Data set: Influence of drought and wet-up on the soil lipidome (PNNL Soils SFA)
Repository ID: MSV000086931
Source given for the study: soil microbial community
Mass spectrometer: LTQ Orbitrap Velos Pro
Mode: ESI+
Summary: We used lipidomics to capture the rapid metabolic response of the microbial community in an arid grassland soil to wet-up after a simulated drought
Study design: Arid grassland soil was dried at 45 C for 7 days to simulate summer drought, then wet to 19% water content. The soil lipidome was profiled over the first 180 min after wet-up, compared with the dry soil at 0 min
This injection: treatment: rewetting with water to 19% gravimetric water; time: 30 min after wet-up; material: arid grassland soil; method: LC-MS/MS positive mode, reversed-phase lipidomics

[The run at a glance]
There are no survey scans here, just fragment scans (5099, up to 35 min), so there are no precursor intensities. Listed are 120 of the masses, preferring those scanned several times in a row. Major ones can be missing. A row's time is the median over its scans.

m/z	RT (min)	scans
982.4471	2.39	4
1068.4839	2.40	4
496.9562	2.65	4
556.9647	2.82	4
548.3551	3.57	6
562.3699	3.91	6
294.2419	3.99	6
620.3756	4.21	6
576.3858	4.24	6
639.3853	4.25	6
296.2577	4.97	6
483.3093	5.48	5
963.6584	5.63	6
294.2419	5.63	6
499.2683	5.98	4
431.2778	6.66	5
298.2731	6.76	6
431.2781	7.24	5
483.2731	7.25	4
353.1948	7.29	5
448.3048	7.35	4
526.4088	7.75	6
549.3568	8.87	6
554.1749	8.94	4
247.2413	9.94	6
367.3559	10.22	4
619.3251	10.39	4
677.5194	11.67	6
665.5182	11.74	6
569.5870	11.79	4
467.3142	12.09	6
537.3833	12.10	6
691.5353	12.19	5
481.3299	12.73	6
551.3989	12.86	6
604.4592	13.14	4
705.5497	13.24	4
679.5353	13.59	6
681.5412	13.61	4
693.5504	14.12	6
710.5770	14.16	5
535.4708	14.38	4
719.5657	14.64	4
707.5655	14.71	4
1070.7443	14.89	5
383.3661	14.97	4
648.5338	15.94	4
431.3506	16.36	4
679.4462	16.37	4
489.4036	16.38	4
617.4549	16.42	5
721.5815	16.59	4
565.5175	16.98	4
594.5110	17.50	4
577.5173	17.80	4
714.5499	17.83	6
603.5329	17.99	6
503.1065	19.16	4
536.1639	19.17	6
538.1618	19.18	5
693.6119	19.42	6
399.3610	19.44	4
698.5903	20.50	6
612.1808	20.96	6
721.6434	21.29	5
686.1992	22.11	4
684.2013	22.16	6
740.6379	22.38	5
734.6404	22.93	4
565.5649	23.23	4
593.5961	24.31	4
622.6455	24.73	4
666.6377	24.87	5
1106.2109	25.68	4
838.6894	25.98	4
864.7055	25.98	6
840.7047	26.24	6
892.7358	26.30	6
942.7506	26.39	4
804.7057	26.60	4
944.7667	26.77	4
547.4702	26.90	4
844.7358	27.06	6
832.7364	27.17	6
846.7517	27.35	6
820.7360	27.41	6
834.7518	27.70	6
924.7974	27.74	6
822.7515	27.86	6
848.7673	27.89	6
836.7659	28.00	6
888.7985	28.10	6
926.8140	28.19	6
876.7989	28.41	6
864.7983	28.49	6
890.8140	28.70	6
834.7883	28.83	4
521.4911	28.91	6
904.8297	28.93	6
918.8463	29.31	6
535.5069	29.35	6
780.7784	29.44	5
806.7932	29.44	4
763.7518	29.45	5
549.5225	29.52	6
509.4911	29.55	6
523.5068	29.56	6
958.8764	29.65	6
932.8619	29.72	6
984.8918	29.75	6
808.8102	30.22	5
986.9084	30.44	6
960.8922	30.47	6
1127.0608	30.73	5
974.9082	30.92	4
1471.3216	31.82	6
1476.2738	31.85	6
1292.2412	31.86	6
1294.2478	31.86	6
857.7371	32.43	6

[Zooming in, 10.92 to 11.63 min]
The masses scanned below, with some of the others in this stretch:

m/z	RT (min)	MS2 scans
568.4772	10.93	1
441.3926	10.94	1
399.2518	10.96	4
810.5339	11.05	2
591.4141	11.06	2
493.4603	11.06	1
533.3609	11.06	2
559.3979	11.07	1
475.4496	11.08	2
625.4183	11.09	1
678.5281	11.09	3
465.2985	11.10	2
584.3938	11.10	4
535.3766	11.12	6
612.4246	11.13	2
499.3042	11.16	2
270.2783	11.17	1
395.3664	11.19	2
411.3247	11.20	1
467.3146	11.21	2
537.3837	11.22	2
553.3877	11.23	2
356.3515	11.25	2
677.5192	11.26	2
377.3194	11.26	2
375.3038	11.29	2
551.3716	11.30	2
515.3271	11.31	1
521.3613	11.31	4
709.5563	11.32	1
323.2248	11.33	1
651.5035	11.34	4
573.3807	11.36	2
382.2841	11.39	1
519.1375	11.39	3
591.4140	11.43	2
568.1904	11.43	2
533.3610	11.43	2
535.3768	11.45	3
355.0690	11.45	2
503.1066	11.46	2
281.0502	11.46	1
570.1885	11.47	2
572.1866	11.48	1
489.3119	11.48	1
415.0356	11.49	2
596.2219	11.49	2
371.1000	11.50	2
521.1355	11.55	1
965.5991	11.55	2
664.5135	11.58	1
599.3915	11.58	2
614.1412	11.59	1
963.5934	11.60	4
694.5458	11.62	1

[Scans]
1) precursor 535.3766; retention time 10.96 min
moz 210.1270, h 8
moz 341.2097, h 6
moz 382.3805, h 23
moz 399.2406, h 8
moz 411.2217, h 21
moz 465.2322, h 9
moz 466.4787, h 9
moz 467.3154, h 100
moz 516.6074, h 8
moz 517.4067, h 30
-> Ion formula probably C35H51O4+.
Peaks:
  341.2097 = C22H29O3+ (loss of C13H22O)
  467.3154 = C30H43O4+ (loss of C5H8)

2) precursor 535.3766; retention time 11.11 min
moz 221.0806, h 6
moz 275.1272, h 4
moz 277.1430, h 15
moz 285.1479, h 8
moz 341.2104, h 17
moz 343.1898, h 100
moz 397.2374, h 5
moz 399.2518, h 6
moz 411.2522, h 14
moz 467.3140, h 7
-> Ion formula probably C35H51O4+. Class: Prenol lipids.
Peaks:
  221.0806 = C12H13O4+
  277.1430 = C16H21O4+
  285.1479 = C18H21O3+
  341.2104 = C22H29O3+ (loss of C13H22O)
  343.1898 = C21H27O4+ (loss of C14H24)
  397.2374 = C25H33O4+ (loss of C10H18)
  399.2518 = C25H35O4+ (loss of C10H16)
  411.2522 = C26H35O4+ (loss of C9H16)
  467.3140 = C30H43O4+ (loss of C5H8)

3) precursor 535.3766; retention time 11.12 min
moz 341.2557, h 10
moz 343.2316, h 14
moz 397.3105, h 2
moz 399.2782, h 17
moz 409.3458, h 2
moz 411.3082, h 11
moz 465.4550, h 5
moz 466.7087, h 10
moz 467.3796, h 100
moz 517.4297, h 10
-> Ion formula probably C35H51O4+. A better scan would help confirm this. Much of the strong signal is not assigned to this ion.

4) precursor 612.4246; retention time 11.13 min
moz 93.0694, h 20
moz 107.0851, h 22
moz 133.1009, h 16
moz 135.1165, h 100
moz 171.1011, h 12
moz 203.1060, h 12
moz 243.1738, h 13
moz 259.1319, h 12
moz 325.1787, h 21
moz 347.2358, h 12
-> Candidate ion formulas, none certain: C37H58NO6+ 0.83. Under C37H58NO6+: peaks explained: 347.2358 C25H31O+, 325.1787 C21H25O3+, 259.1319 C16H19O3+, 243.1738 C17H23O+, 203.1060 C13H15O2+, 171.1011 C9H15O3+, 135.1165 C10H15+, 133.1009 C10H13+, 107.0851 C8H11+, 93.0694 C7H9+.

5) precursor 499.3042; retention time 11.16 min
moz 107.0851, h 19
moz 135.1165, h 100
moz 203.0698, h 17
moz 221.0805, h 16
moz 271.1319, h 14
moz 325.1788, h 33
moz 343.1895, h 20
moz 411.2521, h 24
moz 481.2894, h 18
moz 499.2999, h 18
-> Ion C30H43O6+, likely [M+H]+ of C30H42O6; structure open.
Peaks:
  107.0851 = C8H11+
  135.1165 = C10H15+
  203.0698 = C12H11O3+
  221.0805 = C12H13O4+
  271.1319 = C17H19O3+
  325.1788 = C21H25O3+ (loss of C9H18O3)
  343.1895 = C21H27O4+ (loss of C9H16O2)
  411.2521 = C26H35O4+ (loss of C4H8O2)
  499.2999 = precursor

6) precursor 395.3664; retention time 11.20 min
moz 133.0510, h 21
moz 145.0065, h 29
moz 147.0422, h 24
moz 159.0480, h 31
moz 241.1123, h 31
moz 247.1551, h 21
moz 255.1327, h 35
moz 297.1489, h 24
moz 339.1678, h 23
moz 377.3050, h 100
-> Ion formula probably C29H47+. A better scan would help confirm this. Much of the strong signal is not assigned to this ion.

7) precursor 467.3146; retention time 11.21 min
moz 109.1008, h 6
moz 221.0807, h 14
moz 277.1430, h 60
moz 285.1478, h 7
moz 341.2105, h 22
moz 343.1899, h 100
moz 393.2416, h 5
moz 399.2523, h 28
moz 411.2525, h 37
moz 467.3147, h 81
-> Ion formula probably C30H43O4+. May be an in-source fragment.
Peaks:
  109.1008 = C8H13+
  221.0807 = C12H13O4+
  277.1430 = C16H21O4+ (loss of C14H22)
  285.1478 = C18H21O3+ (loss of C12H22O)
  341.2105 = C22H29O3+ (loss of C8H14O)
  343.1899 = C21H27O4+ (loss of C9H16)
  393.2416 = C26H33O3+ (loss of C4H10O)
  399.2523 = C25H35O4+ (loss of C5H8)
  411.2525 = C26H35O4+ (loss of C4H8)
  467.3147 = precursor

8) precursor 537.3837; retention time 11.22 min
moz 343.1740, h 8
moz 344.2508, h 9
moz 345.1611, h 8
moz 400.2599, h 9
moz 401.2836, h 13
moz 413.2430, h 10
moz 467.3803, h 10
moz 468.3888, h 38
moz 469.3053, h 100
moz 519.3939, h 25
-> Ion formula probably C35H51O4+. What was isolated is the M+2 isotope of that ion.

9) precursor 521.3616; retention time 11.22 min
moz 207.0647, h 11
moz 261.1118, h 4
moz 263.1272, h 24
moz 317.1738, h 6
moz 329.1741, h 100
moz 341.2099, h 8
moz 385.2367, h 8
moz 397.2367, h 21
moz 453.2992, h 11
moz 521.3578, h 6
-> Precursor loses C5H8 to 453.2992. Candidate ion formulas, none certain: C34H49O4+ 0.80. Under C34H49O4+: assigned ions: 453.2992 C29H41O4+, 397.2367 C25H33O4+, 385.2367 C24H33O4+, 341.2099 C22H29O3+, 329.1741 C20H25O4+, 317.1738 C19H25O4+, 263.1272 C15H19O4+, 261.1118 C15H17O4+, 207.0647 C11H11O4+.

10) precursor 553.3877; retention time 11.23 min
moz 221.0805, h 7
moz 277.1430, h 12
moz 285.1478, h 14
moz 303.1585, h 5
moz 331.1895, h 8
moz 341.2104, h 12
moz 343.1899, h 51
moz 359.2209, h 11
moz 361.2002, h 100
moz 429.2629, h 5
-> Ion C35H53O5+, likely [M+H]+ of C35H52O5; structure open. Class: Prenol lipids.
Peaks:
  221.0805 = C12H13O4+
  277.1430 = C16H21O4+
  285.1478 = C18H21O3+
  303.1585 = C18H23O4+
  331.1895 = C20H27O4+
  341.2104 = C22H29O3+
  343.1899 = C21H27O4+
  359.2209 = C22H31O4+ (loss of C13H22O)
  361.2002 = C21H29O5+ (loss of C14H24)
  429.2629 = C26H37O5+ (loss of C9H16)
Ranked candidates for C35H52O5 [M+H]+:
  CC(C)=CCCC(C)=CCC12CC3CC(C(C)(C)O)C(CC=C(C)C)(C1=O)C(=O)C(C(=O)C(C)C)(C2=O)C3(C)C, p=14%
  something else, p=86%

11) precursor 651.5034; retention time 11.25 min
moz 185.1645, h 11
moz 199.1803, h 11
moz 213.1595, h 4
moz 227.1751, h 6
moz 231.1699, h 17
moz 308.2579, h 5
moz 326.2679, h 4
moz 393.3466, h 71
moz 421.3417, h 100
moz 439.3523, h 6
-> Ion formula probably C36H67N4O6+.
Peaks:
  185.1645 = C10H21N2O+
  199.1803 = C11H23N2O+
  213.1595 = C11H21N2O2+
  227.1751 = C12H23N2O2+
  231.1699 = C11H23N2O3+
  308.2579 = C19H34NO2+
  326.2679 = C19H36NO3+
  393.3466 = C24H45N2O2+
  421.3417 = C25H45N2O3+
  439.3523 = C25H47N2O4+

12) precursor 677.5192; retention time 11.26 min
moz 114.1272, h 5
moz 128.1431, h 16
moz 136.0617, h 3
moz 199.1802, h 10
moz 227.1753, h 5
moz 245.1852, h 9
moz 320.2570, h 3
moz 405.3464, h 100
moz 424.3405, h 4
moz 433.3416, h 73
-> Fragments with one fitting formula: 128.1431 C8H18N+, 114.1272 C7H16N+. Candidate ion formulas, none certain: C36H74N2O7P+ 0.16.

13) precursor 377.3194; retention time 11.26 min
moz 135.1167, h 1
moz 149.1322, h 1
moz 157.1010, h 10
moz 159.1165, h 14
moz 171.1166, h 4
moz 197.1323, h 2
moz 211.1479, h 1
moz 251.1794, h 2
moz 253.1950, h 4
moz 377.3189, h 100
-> Ion formula probably C28H41+.
Peaks:
  135.1167 = C10H15+
  149.1322 = C11H17+
  157.1010 = C12H13+
  159.1165 = C12H15+
  171.1166 = C13H15+
  197.1323 = C15H17+ (loss of C13H24)
  211.1479 = C16H19+ (loss of C12H22)
  251.1794 = C19H23+ (loss of C9H18)
  253.1950 = C19H25+ (loss of C9H16)
  377.3189 = precursor

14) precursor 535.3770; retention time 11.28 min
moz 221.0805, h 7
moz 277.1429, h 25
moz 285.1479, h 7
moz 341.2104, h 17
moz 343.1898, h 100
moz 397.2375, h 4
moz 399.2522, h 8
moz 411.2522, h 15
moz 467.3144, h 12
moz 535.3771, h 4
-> Ion formula probably C35H51O4+.
Peaks:
  221.0805 = C12H13O4+
  277.1429 = C16H21O4+
  285.1479 = C18H21O3+
  341.2104 = C22H29O3+ (loss of C13H22O)
  343.1898 = C21H27O4+ (loss of C14H24)
  397.2375 = C25H33O4+ (loss of C10H18)
  399.2522 = C25H35O4+ (loss of C10H16)
  411.2522 = C26H35O4+ (loss of C9H16)
  467.3144 = C30H43O4+ (loss of C5H8)
  535.3771 = precursor

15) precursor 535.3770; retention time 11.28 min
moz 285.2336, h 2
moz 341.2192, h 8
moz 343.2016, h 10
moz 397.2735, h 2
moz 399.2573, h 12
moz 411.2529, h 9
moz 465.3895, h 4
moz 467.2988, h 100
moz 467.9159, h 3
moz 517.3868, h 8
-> Ion formula probably C35H51O4+. A better scan would help confirm this. Much of the strong signal is not assigned to this ion.

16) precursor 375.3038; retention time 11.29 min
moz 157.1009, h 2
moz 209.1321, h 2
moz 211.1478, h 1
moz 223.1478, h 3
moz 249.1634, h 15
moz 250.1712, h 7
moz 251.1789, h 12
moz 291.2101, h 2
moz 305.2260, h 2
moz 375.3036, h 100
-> The ion is C28H39+. A better scan would help confirm this.
Peaks:
  157.1009 = C12H13+
  209.1321 = C16H17+ (loss of C12H22)
  211.1478 = C16H19+ (loss of C12H20)
  223.1478 = C17H19+ (loss of C11H20)
  249.1634 = C19H21+ (loss of C9H18)
  250.1712 = C19H22+•
  251.1789 = C19H23+ (loss of C9H16)
  291.2101 = C22H27+ (loss of C6H12)
  305.2260 = C23H29+ (loss of C5H10)
  375.3036 = precursor

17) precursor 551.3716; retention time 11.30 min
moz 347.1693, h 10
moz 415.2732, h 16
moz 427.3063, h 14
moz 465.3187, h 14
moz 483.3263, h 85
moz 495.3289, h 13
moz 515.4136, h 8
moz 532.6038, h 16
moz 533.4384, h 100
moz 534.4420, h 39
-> The ion is C35H51O5+. A better scan would help confirm this. Much of the strong signal is not assigned to this ion.

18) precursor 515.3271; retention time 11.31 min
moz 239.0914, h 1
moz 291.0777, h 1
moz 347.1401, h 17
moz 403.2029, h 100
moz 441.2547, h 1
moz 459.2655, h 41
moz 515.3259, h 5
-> Ion C31H48O4P+, likely [M+H]+ of C31H47O4P; structure open.
Peaks:
  347.1401 = C19H24O4P+ (loss of C12H24)
  403.2029 = C23H32O4P+ (loss of C8H16)
  459.2655 = C27H40O4P+ (loss of C4H8)
  515.3259 = precursor

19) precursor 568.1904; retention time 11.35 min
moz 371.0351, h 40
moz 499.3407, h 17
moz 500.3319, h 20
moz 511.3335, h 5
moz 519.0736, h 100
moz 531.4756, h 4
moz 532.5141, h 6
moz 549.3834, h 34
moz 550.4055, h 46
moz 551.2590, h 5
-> Likely siloxane background ion. A better scan would help confirm this.

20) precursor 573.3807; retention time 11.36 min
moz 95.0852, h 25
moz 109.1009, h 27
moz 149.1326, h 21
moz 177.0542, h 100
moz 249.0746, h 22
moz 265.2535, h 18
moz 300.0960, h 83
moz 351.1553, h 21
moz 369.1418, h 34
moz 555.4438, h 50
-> Fragments with one fitting formula: 149.1326 C11H17+, 109.1009 C8H13+, 95.0852 C7H11+.

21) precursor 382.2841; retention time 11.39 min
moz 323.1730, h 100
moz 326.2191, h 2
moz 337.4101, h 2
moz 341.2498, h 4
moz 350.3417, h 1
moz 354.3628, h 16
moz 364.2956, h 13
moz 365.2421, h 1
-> Ion formula probably C24H36N3O+. A better scan would help confirm this. Much of the strong signal is not assigned to this ion.

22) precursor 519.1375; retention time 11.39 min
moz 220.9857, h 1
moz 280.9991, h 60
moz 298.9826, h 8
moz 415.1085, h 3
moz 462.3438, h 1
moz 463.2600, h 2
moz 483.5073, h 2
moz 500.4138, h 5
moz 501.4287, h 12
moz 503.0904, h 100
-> Likely siloxane background ion. A better scan would help confirm this.

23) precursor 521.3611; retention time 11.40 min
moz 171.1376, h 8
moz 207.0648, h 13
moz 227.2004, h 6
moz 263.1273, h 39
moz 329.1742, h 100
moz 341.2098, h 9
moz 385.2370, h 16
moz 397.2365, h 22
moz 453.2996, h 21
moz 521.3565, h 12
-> Precursor ion composition C34H49O4+; no structure assigned.
Peaks:
  171.1376 = C10H19O2+
  207.0648 = C11H11O4+
  227.2004 = C14H27O2+
  263.1273 = C15H19O4+
  329.1742 = C20H25O4+ (loss of C14H24)
  341.2098 = C22H29O3+ (loss of C12H20O)
  385.2370 = C24H33O4+ (loss of C10H16)
  397.2365 = C25H33O4+ (loss of C9H16)
  453.2996 = C29H41O4+ (loss of C5H8)
  521.3565 = precursor

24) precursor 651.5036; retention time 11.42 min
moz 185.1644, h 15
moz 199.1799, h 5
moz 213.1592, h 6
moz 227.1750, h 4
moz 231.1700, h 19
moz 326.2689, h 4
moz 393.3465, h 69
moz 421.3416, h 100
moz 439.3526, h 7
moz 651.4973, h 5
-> Ion formula probably C36H67N4O6+.
Peaks:
  185.1644 = C10H21N2O+
  199.1799 = C11H23N2O+
  213.1592 = C11H21N2O2+
  231.1700 = C11H23N2O3+
  393.3465 = C24H45N2O2+
  421.3416 = C25H45N2O3+
  439.3526 = C25H47N2O4+
  651.4973 = precursor

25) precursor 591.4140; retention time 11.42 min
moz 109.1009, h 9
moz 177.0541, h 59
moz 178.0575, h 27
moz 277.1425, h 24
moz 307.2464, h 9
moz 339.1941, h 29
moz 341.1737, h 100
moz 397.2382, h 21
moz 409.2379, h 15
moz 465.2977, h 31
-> Fragments with one fitting formula: 109.1009 C8H13+. Candidate ion formulas, none certain: C37H55N2O4+ 0.23.

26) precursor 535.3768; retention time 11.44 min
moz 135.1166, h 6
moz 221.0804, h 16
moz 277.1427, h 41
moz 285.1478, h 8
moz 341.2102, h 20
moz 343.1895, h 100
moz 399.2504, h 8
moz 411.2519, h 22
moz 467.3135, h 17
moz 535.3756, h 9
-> Ion formula probably C35H51O4+. Class: Prenol lipids.
Peaks:
  135.1166 = C10H15+
  221.0804 = C12H13O4+
  277.1427 = C16H21O4+
  285.1478 = C18H21O3+
  341.2102 = C22H29O3+ (loss of C13H22O)
  343.1895 = C21H27O4+ (loss of C14H24)
  399.2504 = C25H35O4+ (loss of C10H16)
  411.2519 = C26H35O4+ (loss of C9H16)
  467.3135 = C30H43O4+ (loss of C5H8)
  535.3756 = precursor

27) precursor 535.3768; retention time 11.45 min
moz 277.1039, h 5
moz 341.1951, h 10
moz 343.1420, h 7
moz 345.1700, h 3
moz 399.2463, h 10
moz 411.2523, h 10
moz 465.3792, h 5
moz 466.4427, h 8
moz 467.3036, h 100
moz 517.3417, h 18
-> Ion formula probably C35H51O4+. A better scan would help confirm this. Much of the strong signal is not assigned to this ion.

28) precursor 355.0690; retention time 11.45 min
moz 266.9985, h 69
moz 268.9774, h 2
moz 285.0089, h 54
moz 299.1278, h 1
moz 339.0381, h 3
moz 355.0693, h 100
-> Likely siloxane background ion.

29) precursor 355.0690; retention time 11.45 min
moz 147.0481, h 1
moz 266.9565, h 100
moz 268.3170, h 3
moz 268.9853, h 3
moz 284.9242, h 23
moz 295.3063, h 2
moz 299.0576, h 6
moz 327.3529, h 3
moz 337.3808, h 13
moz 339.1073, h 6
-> Likely siloxane background ion. A better scan would help confirm this.

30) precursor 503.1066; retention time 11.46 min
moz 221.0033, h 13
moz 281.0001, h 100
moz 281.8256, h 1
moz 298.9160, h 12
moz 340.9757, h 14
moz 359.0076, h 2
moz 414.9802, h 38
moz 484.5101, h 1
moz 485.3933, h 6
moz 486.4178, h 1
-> Likely siloxane background ion. A better scan would help confirm this.

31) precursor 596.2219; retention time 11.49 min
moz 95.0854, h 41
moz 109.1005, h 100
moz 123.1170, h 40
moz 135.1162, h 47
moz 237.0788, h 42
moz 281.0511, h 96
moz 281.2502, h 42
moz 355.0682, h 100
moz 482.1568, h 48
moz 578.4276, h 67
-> Fragments with one fitting formula: 135.1162 C10H15+, 123.1170 C9H15+, 109.1005 C8H13+, 95.0854 C7H11+.

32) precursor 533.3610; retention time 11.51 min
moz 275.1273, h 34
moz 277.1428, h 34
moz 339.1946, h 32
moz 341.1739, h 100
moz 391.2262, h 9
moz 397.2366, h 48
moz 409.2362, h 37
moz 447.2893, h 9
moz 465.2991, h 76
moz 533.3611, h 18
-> Ion formula probably C35H49O4+.
Peaks:
  275.1273 = C16H19O4+
  277.1428 = C16H21O4+
  339.1946 = C22H27O3+ (loss of C13H22O)
  341.1739 = C21H25O4+ (loss of C14H24)
  391.2262 = C26H31O3+ (loss of C9H18O)
  397.2366 = C25H33O4+ (loss of C10H16)
  409.2362 = C26H33O4+ (loss of C9H16)
  447.2893 = C30H39O3+ (loss of C5H10O)
  465.2991 = C30H41O4+ (loss of C5H8)
  533.3611 = precursor

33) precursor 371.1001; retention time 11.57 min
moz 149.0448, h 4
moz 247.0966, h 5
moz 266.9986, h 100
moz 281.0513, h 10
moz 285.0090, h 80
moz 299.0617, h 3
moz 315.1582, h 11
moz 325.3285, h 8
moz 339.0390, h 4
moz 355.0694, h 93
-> Likely siloxane background ion.

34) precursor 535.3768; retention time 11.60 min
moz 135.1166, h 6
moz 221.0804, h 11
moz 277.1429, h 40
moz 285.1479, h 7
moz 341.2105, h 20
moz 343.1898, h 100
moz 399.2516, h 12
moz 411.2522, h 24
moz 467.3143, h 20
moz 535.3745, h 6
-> Ion formula probably C35H51O4+. Class: Prenol lipids.
Peaks:
  135.1166 = C10H15+
  221.0804 = C12H13O4+
  277.1429 = C16H21O4+
  285.1479 = C18H21O3+
  341.2105 = C22H29O3+ (loss of C13H22O)
  343.1898 = C21H27O4+ (loss of C14H24)
  399.2516 = C25H35O4+ (loss of C10H16)
  411.2522 = C26H35O4+ (loss of C9H16)
  467.3143 = C30H43O4+ (loss of C5H8)
  535.3745 = precursor

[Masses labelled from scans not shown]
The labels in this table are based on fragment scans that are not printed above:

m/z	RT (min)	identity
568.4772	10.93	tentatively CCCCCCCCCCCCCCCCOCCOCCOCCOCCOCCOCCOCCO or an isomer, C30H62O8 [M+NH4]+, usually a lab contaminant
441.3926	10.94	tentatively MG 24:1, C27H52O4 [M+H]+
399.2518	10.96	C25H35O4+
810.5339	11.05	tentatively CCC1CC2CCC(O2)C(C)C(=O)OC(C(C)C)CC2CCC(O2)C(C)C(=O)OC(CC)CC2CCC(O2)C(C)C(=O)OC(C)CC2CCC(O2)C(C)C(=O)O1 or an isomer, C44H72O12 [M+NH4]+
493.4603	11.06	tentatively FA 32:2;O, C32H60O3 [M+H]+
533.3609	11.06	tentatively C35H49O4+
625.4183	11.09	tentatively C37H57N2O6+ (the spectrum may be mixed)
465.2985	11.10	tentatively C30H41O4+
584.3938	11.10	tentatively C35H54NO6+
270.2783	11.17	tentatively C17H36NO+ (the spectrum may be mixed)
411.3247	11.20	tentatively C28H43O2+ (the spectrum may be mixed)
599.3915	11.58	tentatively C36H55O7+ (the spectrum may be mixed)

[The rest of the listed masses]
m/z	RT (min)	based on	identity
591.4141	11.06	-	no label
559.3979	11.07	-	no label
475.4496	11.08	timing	probably [M+H-H2O]+ of the molecule that gives 493.4603 (tentatively FA 32:2;O)
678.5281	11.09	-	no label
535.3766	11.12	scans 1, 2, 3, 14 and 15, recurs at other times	tentatively C35H51O4+ (perhaps background, or a peak's tail)
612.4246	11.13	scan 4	no label
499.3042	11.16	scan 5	probably C30H42O6 [M+H]+
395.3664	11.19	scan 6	tentatively C29H47+ (the spectrum may be mixed)
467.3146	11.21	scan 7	tentatively C30H43O4+
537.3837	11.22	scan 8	perhaps an isotope peak of C35H51O4+
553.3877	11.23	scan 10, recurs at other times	probably C35H52O5 [M+H]+ (perhaps background, or a peak's tail)
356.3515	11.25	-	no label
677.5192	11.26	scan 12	no label
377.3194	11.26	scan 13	tentatively C28H41+
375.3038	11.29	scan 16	probably C28H39+
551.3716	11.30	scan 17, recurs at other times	probably C35H51O5+ (the spectrum may be mixed) (perhaps background, or a peak's tail)
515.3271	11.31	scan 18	probably C31H47O4P [M+H]+
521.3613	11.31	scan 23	C34H49O4+
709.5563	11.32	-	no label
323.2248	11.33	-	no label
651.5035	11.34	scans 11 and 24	tentatively C36H67N4O6+
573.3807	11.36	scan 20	no label
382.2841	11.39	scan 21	tentatively C24H36N3O+ (the spectrum may be mixed)
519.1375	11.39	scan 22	probably a siloxane background ion
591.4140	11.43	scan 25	no label
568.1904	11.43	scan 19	probably a siloxane background ion
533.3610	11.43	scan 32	tentatively C35H49O4+
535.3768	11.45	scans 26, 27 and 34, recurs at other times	tentatively C35H51O4+ (perhaps background, or a peak's tail)
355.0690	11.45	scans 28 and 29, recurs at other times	probably a siloxane background ion (perhaps background, or a peak's tail)
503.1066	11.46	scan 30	probably a siloxane background ion
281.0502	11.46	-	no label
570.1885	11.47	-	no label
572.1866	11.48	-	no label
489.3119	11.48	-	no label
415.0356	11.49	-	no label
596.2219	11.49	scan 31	no label
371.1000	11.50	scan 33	probably a siloxane background ion
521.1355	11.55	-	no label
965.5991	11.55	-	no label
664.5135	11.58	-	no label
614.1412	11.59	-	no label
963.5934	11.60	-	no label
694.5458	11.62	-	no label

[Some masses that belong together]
- At 11.06 min, 2 masses probably come from one molecule, tentatively FA 32:2;O (C32H60O3): 493.4603 [M+H]+ and 475.4496 [M+H-H2O]+.